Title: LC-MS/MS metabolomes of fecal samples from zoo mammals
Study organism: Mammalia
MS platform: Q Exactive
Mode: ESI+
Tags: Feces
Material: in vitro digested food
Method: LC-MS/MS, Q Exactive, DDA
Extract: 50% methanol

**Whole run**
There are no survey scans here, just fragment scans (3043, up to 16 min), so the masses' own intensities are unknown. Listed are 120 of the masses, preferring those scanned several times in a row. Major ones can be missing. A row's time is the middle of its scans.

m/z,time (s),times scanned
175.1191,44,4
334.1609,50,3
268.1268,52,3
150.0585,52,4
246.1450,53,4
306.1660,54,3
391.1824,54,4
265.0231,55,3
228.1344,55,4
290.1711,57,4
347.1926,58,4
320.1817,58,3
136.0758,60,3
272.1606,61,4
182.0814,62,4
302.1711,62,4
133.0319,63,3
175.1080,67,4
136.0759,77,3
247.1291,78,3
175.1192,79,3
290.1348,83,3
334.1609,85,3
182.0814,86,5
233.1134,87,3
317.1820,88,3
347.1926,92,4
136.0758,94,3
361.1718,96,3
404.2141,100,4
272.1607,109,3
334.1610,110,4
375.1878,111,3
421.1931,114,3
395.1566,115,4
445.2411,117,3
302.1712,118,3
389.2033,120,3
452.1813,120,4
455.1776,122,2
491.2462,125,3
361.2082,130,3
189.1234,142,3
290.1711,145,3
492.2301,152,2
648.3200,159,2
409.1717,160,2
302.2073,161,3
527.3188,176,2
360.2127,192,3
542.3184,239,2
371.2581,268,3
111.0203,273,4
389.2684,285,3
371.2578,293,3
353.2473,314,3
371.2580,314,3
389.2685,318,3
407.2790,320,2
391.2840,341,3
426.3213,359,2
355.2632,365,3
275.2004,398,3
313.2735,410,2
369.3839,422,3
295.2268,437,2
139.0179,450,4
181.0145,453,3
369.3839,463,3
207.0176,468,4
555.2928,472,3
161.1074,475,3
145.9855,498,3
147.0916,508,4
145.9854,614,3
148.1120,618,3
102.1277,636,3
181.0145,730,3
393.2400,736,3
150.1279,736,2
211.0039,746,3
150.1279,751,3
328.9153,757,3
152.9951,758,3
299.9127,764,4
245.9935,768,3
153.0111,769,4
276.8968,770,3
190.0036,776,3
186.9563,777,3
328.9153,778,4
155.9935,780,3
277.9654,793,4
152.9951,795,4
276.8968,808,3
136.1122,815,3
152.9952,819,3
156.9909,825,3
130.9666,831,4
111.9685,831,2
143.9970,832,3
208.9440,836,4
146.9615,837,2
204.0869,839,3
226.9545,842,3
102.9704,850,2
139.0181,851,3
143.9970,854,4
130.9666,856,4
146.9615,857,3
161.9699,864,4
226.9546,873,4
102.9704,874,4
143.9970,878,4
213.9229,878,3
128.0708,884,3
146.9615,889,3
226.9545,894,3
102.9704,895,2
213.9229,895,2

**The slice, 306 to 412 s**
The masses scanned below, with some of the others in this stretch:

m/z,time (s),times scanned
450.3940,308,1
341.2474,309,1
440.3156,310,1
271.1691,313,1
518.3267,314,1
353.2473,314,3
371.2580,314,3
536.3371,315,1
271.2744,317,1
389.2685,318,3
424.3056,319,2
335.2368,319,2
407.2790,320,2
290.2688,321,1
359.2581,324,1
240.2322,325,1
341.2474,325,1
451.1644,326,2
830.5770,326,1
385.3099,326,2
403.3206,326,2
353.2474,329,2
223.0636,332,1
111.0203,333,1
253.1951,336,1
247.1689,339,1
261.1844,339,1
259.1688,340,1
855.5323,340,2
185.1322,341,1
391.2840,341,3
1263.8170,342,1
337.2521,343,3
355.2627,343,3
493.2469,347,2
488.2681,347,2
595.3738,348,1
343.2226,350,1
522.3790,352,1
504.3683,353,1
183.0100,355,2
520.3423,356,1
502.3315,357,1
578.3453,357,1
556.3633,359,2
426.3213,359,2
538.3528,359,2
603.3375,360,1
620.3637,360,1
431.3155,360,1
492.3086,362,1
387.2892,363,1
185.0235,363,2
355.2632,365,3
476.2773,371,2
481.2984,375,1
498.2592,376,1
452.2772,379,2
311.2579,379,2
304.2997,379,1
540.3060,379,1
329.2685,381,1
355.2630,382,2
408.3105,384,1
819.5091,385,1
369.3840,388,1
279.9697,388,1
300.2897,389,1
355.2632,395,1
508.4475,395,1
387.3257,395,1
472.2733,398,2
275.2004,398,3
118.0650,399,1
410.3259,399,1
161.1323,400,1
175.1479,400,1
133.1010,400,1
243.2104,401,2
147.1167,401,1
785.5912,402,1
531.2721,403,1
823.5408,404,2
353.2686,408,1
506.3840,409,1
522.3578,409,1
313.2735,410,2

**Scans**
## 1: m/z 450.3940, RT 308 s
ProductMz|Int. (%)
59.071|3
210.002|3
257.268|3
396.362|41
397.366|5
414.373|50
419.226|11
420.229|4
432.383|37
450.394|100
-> Peaks explained: 432.383 C28H50NO2+, 414.373 C28H48NO+, 396.362 C28H46N+. Likely formula C28H51NO3 ([M+H]+, ion C28H52NO3+). Estimated probability 0.96. Class: Steroids and steroid derivatives.

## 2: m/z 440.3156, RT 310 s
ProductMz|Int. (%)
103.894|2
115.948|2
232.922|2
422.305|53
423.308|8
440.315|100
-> Composition C28H42NO3+; not identified further. Estimated probability 1.00.

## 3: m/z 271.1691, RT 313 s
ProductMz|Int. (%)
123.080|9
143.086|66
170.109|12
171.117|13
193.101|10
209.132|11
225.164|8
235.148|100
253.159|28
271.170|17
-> Peaks explained: 253.159 C18H21O+, 235.148 C18H19+, 209.132 C16H17+, 193.101 C15H13+, 171.117 C13H15+, 143.086 C11H11+. Composition C18H23O2+; not identified further. Estimated probability 0.99.

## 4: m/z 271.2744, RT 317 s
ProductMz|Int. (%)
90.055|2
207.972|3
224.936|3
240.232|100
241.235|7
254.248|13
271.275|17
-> Assigned product ions: 254.248 C16H32NO+, 240.232 C15H30NO+. Likely formula C16H34N2O ([M+H]+, ion C16H35N2O+). Estimated probability 1.00.

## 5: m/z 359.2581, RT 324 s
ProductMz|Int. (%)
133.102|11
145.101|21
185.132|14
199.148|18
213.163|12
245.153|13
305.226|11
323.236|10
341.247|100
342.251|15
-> Peaks explained: 341.247 C23H33O2+, 145.101 C11H13+. Composition C23H35O3+; not identified further. Estimated probability 1.00. Class: Steroids and steroid derivatives.

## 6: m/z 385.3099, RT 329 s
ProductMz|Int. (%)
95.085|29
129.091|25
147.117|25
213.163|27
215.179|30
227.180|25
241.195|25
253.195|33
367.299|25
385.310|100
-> Peaks explained: 253.195 C19H25+, 215.179 C16H23+. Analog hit: Lithocholic acid | CC(CCC(=O)O)C1CCC2C3CCC4CC(O)CCC4(C)C3CCC12C | [M+H-2H2O]+ | delta +44.0262 | +C2H4O. Ion formula C26H41O2+. Treat the relationship as a lead only.

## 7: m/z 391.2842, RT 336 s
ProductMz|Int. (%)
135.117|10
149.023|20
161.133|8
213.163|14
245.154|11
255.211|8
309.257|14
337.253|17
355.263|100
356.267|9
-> Fragment formulas: 355.263 C24H35O2+, 337.253 C24H33O+, 309.257 C23H33+, 149.023 C8H5O3+. Composition C24H39O4+; not identified further. Estimated probability 1.00. Class: Steroids and steroid derivatives.

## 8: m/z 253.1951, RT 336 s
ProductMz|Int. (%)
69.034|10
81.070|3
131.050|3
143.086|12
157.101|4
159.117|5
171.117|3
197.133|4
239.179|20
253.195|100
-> Fragment formulas: 239.179 C18H23+, 159.117 C12H15+, 157.101 C12H13+, 143.086 C11H11+. Composition C19H25+; not identified further. Estimated probability 0.94.
Ranked candidates for C19H28O2 [M+H-2H2O]+:
COC1CCC2C3CCC4=CC(=O)CCC4C3CCC12C 0.13
Dehydroepiandrosterone, CC12CCC3C(CC=C4CC(O)CCC43C)C1CCC2=O 0.12
other 0.75

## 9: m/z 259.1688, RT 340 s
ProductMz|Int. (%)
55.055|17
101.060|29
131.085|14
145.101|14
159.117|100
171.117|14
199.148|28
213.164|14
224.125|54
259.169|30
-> Assigned ions: 199.148 C15H19+, 159.117 C12H15+, 101.060 C5H9O2+. Composition C17H23O2+; not identified further. Estimated probability 0.99.

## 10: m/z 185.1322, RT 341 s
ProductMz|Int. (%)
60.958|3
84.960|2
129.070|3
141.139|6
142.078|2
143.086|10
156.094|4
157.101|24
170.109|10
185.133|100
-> Peaks explained: 157.101 C12H13+, 143.086 C11H11+, 129.070 C10H9+. Composition C14H17+; not identified further. Estimated probability 0.93.

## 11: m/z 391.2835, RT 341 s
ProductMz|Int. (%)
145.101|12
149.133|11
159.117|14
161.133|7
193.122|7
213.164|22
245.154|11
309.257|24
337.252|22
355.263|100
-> Composition C24H39O4+; not identified further. Estimated probability 1.00. Class: Steroids and steroid derivatives.

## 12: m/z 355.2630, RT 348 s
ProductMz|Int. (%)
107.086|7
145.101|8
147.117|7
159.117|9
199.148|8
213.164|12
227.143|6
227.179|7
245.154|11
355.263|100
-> Fragments: 245.154 C16H21O2+, 213.164 C16H21+, 159.117 C12H15+. Composition C24H35O2+; not identified further. Estimated probability 1.00. Class: Steroids and steroid derivatives.

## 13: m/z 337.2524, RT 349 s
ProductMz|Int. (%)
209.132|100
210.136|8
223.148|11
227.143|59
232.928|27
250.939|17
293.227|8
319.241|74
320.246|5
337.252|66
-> Fragment formulas: 319.241 C24H31+, 293.227 C22H29+, 227.143 C16H19O+, 223.148 C17H19+, 209.132 C16H17+. Tentative composition C24H33O+. Possibly formed in the source. Estimated probability 0.84.

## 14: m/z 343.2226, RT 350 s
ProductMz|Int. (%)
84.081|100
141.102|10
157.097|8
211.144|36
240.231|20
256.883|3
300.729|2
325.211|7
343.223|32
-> Assigned product ions: 211.144 C11H19N2O2+, 84.081 C5H10N+. Likely formula C17H30N2O5 ([M+H]+, ion C17H31N2O5+). Estimated probability 0.82.

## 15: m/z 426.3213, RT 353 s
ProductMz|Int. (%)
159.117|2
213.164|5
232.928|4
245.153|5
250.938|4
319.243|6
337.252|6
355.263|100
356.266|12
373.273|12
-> Assigned ions: 355.263 C24H35O2+, 337.252 C24H33O+. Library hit: cholic acid; C24H40O5; [M+NH4]+; CC(CCC(=O)O)C1CCC2C3C(O)CC4CC(O)CCC4(C)C3CC(O)C12C. Belongs to Lipids and lipid-like molecules > Steroids and steroid derivatives.

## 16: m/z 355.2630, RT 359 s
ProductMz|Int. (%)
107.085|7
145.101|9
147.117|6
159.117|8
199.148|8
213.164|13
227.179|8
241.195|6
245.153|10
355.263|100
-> Composition C24H35O2+; not identified further. Estimated probability 1.00. Class: Steroids and steroid derivatives. Possibly formed in the source.

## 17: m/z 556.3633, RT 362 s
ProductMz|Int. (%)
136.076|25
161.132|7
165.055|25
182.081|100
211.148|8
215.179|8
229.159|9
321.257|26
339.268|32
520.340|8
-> Peaks explained: 339.268 C24H35O+, 321.257 C24H33+, 182.081 C9H12NO3+. Tyr-DCA, CC(CCC(=O)NC(Cc1ccc(O)cc1)C(=O)O)C1CCC2C3CCC4CC(O)CCC4(C)C3CC(O)C12C or a close isomer (C33H49NO6, [M+H]+). Estimated probability 0.95. Class: Steroids and steroid derivatives.
Ranked candidates for C33H49NO6 [M+H]+:
Tyr-DCA, CC(CCC(=O)NC(Cc1ccc(O)cc1)C(=O)O)C1CCC2C3CCC4CC(O)CCC4(C)C3CC(O)C12C 0.43
Tyr-CDCA, CC(CCC(=O)NC(Cc1ccc(O)cc1)C(=O)O)C1CCC2C3C(O)CC4CC(O)CCC4(C)C3CCC12C 0.08
other 0.49

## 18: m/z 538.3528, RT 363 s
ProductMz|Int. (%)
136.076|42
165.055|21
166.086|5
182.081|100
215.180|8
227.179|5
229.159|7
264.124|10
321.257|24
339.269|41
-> Elutes with scan 17, and together they fit one molecule, C33H49NO6, as [M+H]+ there and [M+H-H2O]+ here. That would make the ion C33H48NO5+.

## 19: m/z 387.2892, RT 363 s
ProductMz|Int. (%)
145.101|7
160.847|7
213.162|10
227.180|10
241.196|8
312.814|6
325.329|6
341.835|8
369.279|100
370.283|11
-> Neutral losses: H2O to 369.279. Tentative composition C25H39O3+. Another ion of the same compound would help confirm this. Estimated probability 0.64.

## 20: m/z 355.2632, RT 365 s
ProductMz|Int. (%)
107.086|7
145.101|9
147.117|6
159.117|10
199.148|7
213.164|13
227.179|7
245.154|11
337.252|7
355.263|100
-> Assigned product ions: 245.154 C16H21O2+, 213.164 C16H21+, 159.117 C12H15+, 145.101 C11H13+. Composition C24H35O2+; not identified further. Estimated probability 1.00. Class: Steroids and steroid derivatives.

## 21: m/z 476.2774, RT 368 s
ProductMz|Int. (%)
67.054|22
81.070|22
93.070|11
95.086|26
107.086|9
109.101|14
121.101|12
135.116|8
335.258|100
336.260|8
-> Assigned ions: 335.258 C21H35O3+, 95.086 C7H11+. Level 3: LPE 18:3 | C23H42NO7P | [M+H]+.

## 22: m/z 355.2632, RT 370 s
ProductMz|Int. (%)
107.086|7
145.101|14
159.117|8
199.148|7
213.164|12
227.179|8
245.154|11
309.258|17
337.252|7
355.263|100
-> Fragments: 309.258 C23H33+, 213.164 C16H21+, 145.101 C11H13+. Composition C24H35O2+; not identified further. Estimated probability 1.00. Class: Steroids and steroid derivatives.

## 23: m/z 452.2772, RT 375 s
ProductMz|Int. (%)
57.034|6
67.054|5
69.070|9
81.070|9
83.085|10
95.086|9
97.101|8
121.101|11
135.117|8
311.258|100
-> Fragments: 311.258 C19H35O3+, 121.101 C9H13+, 83.085 C6H11+, 81.070 C6H9+. LPE 16:1, C21H42NO7P, [M+H]+; lysophosphatidylethanolamine by its class-specific fragments.

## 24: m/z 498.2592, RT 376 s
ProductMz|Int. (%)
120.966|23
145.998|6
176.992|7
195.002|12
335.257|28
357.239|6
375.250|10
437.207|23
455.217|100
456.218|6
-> Elutes with scan 21, and together they fit one molecule, C23H42NO7P, as [M+H]+ there and [M+Na]+ here. Assigned product ions: 455.217 C21H37NaO7P+, 437.207 C21H35NaO6P+, 375.250 C21H36NaO4+, 335.257 C21H35O3+, 195.002 C3H9NaO6P+, 176.992 C3H7NaO5P+. Likely the lipid LPE 18:3 (C23H42NO7P, [M+Na]+). Estimated probability 0.89.

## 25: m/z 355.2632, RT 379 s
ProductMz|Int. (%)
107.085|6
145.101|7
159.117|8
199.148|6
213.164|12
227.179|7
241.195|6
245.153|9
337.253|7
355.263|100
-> Peaks explained: 245.153 C16H21O2+, 213.164 C16H21+, 159.117 C12H15+, 145.101 C11H13+. Composition C24H35O2+; not identified further. Estimated probability 1.00. Class: Steroids and steroid derivatives.

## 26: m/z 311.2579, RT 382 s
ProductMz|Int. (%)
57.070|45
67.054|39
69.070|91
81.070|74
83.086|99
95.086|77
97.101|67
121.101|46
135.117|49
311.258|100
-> Assigned product ions: 83.086 C6H11+, 69.070 C5H9+. Composition C19H35O3+; not identified further. Estimated probability 1.00. Class: Glycerolipids. Possibly formed in the source.

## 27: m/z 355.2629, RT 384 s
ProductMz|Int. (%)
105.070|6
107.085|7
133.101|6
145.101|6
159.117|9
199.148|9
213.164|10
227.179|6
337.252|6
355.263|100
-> Fragments: 213.164 C16H21+, 199.148 C15H19+. Composition C24H35O2+; not identified further. Estimated probability 1.00. Class: Steroids and steroid derivatives. Possibly formed in the source.

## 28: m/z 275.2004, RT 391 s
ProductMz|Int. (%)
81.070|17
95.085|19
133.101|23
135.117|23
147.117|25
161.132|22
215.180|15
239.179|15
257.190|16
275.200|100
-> Fragment formulas: 147.117 C11H15+, 135.117 C10H15+, 133.101 C10H13+. Composition C18H27O2+; not identified further. Estimated probability 1.00.

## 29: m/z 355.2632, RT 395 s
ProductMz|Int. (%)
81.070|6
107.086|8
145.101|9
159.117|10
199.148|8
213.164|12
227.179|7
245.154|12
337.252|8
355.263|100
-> Assigned ions: 245.154 C16H21O2+, 213.164 C16H21+. Composition C24H35O2+; not identified further. Estimated probability 1.00. Class: Steroids and steroid derivatives. Possibly formed in the source.

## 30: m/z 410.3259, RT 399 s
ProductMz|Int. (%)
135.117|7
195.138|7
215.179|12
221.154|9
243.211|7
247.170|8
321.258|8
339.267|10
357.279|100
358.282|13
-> Fragments: 357.279 C24H37O2+, 215.179 C16H23+. ChenoDeoxyCholic acid, CC(CCC(=O)O)C1CCC2C3C(O)CC4CC(O)CCC4(C)C3CCC12C or a close isomer (C24H40O4, [M+NH4]+). Estimated probability 0.92. Class: Steroids and steroid derivatives.

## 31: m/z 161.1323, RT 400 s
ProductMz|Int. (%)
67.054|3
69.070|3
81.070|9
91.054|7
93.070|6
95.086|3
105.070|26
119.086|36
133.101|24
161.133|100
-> Composition C12H17+; not identified further. Estimated probability 0.99.

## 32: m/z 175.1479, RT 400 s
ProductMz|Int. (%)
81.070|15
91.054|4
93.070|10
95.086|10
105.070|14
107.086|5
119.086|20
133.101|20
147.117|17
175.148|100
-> Peaks explained: 147.117 C11H15+, 133.101 C10H13+, 119.086 C9H11+. Composition C13H19+; not identified further. Estimated probability 1.00.

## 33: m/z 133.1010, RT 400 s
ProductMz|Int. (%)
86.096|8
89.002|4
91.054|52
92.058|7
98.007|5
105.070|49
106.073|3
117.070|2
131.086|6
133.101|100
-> Assigned product ions: 105.070 C8H9+, 91.054 C7H7+. Level 4: C10H13+.

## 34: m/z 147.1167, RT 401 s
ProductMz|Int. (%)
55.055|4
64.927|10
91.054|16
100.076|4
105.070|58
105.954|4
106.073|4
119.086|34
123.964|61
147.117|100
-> Neutral losses: C2H4 to 119.086, C3H6 to 105.070, C4H8 to 91.054. Peaks explained: 119.086 C9H11+, 105.070 C8H9+, 91.054 C7H7+, 55.055 C4H7+. Tentative composition C11H15+. Estimated probability 0.89.

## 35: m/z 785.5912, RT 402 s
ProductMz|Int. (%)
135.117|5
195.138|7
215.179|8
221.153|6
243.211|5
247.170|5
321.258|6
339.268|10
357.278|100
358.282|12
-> Elutes with scan 30, and the two masses fit one molecule, C24H40O4, as [M+NH4]+ there and [2M+H]+ here. The ion is then C48H81O8+.

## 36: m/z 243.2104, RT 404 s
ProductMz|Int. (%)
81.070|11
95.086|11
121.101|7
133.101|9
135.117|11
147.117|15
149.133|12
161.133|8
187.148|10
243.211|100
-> Fragments: 187.148 C14H19+, 149.133 C11H17+, 147.117 C11H15+, 135.117 C10H15+, 95.086 C7H11+, 81.070 C6H9+. Composition C18H27+; not identified further. Estimated probability 1.00.

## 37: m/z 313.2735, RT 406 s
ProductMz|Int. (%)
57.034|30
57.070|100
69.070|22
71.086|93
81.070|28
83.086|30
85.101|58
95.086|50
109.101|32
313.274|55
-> Fragments: 95.086 C7H11+, 85.101 C6H13+, 71.086 C5H11+, 57.070 C4H9+. Composition C19H37O3+; not identified further. Estimated probability 1.00. Class: Glycerolipids. Possibly formed in the source.

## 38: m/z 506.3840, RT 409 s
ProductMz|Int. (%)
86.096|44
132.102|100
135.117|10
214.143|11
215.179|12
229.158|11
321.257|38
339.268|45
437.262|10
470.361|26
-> Fragment formulas: 229.158 C16H21O+, 215.179 C16H23+, 214.143 C11H20NO3+, 135.117 C10H15+, 132.102 C6H14NO2+, 86.096 C5H12N+. Likely formula C30H51NO5 ([M+H]+, ion C30H52NO5+). Estimated probability 0.97. Class: Steroids and steroid derivatives.
Ranked candidates for C30H51NO5 [M+H]+:
leucinodeoxycholic acid, CC(C)CC(NC(=O)CCC(C)C1CCC2C3CCC4CC(O)CCC4(C)C3CC(O)C12C)C(=O)O 0.49
Ile-DCA, CCC(C)C(NC(=O)CCC(C)C1CCC2C3CCC4CC(O)CCC4(C)C3CC(O)C12C)C(=O)O 0.11
Leucine conjugated chenodeoxycholic acid, CC(C)CC(NC(=O)CCC(C)C1CCC2C3C(O)CC4CC(O)CCC4(C)C3CCC12C)C(=O)O 0.03
other 0.37

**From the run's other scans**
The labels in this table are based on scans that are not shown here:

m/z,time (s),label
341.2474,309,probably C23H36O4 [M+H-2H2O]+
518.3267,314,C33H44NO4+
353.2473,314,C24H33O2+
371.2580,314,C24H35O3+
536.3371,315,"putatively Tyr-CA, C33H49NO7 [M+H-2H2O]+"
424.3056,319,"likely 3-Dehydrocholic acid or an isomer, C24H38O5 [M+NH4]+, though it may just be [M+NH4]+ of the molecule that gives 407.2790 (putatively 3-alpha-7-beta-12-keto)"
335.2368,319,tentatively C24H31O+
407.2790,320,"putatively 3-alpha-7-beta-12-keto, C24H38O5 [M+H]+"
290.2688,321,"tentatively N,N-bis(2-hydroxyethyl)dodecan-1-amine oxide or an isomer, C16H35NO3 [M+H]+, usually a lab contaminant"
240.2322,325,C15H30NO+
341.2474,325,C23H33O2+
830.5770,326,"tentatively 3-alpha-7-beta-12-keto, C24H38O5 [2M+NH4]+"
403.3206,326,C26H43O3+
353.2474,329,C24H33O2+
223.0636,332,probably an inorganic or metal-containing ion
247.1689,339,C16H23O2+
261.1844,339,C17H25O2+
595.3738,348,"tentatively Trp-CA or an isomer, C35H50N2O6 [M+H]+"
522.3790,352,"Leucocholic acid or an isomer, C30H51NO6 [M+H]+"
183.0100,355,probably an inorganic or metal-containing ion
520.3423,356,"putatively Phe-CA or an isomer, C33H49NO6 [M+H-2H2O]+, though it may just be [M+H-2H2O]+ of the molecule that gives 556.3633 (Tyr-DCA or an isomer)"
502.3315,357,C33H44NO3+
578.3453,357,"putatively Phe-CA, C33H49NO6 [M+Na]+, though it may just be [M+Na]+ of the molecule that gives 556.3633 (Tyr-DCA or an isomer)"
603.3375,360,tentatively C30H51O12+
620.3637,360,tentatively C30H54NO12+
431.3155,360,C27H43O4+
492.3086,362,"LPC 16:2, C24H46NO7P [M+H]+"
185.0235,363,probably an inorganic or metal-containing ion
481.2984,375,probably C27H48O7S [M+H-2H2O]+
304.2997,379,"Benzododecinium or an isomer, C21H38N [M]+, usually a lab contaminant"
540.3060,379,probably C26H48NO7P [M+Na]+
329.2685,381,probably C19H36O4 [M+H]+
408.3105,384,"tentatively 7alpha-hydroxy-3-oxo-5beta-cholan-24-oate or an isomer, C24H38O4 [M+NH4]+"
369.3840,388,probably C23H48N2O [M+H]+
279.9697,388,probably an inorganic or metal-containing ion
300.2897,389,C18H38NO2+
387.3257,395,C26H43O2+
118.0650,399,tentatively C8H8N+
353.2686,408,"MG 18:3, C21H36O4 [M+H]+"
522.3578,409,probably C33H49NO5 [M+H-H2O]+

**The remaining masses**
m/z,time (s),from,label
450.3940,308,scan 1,probably C28H51NO3 [M+H]+
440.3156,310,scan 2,C28H42NO3+
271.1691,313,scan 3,C18H23O2+
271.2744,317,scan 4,probably C16H34N2O [M+H]+
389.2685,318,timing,probably [M+H-H2O]+ of the molecule that gives 407.2790 (putatively 3-alpha-7-beta-12-keto)
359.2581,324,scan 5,C23H35O3+
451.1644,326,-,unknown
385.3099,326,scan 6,C26H41O2+
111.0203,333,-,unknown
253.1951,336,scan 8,C19H25+
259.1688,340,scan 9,C17H23O2+
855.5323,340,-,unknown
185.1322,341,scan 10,C14H17+
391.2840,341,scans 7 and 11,C24H39O4+
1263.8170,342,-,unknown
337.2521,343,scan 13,tentatively C24H33O+
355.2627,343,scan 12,C24H35O2+
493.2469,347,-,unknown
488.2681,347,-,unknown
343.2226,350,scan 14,probably C17H30N2O5 [M+H]+
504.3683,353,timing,probably [M+H-H2O]+ of the molecule that gives 522.3790 (Leucocholic acid or an isomer)
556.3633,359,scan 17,"Tyr-DCA or an isomer, C33H49NO6 [M+H]+"
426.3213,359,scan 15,"putatively cholic acid, C24H40O5 [M+NH4]+"
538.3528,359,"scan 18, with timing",probably [M+H-H2O]+ of the molecule that gives 556.3633 (Tyr-DCA or an isomer)
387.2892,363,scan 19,tentatively C25H39O3+
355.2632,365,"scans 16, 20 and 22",C24H35O2+
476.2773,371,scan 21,"LPE 18:3, C23H42NO7P [M+H]+"
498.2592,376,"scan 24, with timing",probably [M+Na]+ of the molecule that gives 476.2773 (LPE 18:3)
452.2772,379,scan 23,"LPE 16:1, C21H42NO7P [M+H]+"
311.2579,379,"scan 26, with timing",probably [M+H-H2O]+ of the molecule that gives 329.2685 (C19H36O4)
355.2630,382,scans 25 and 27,C24H35O2+
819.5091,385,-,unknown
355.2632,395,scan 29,C24H35O2+
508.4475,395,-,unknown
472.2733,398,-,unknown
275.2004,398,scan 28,C18H27O2+
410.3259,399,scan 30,"ChenoDeoxyCholic acid or an isomer, C24H40O4 [M+NH4]+"
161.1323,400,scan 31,C12H17+
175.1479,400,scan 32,C13H19+
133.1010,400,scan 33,C10H13+
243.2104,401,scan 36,C18H27+
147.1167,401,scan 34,tentatively C11H15+
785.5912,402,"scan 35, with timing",probably [2M+H]+ of the molecule that gives 410.3259 (ChenoDeoxyCholic acid or an isomer)
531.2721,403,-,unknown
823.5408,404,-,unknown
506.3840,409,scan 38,probably C30H51NO5 [M+H]+
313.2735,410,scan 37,C19H37O3+

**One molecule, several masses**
- At 320 s, 2 masses probably come from one molecule, putatively 3-alpha-7-beta-12-keto (C24H38O5): 407.2790 [M+H]+ and 389.2685 [M+H-H2O]+.
- At 352 s, 2 masses probably come from one molecule, Leucocholic acid or an isomer (C30H51NO6): 522.3790 [M+H]+ and 504.3683 [M+H-H2O]+.
- At 359 s, 2 masses probably come from one molecule, Tyr-DCA or an isomer (C33H49NO6): 556.3633 [M+H]+ and 538.3528 [M+H-H2O]+.
- At 371 s, 2 masses probably come from one molecule, LPE 18:3 (C23H42NO7P): 476.2773 [M+H]+ and 498.2592 [M+Na]+.
- At 381 s, 2 masses probably come from one molecule, C19H36O4: 329.2685 [M+H]+ and 311.2579 [M+H-H2O]+.
- At 399 s, 2 masses probably come from one molecule, ChenoDeoxyCholic acid or an isomer (C24H40O4): 410.3259 [M+NH4]+ and 785.5912 [2M+H]+.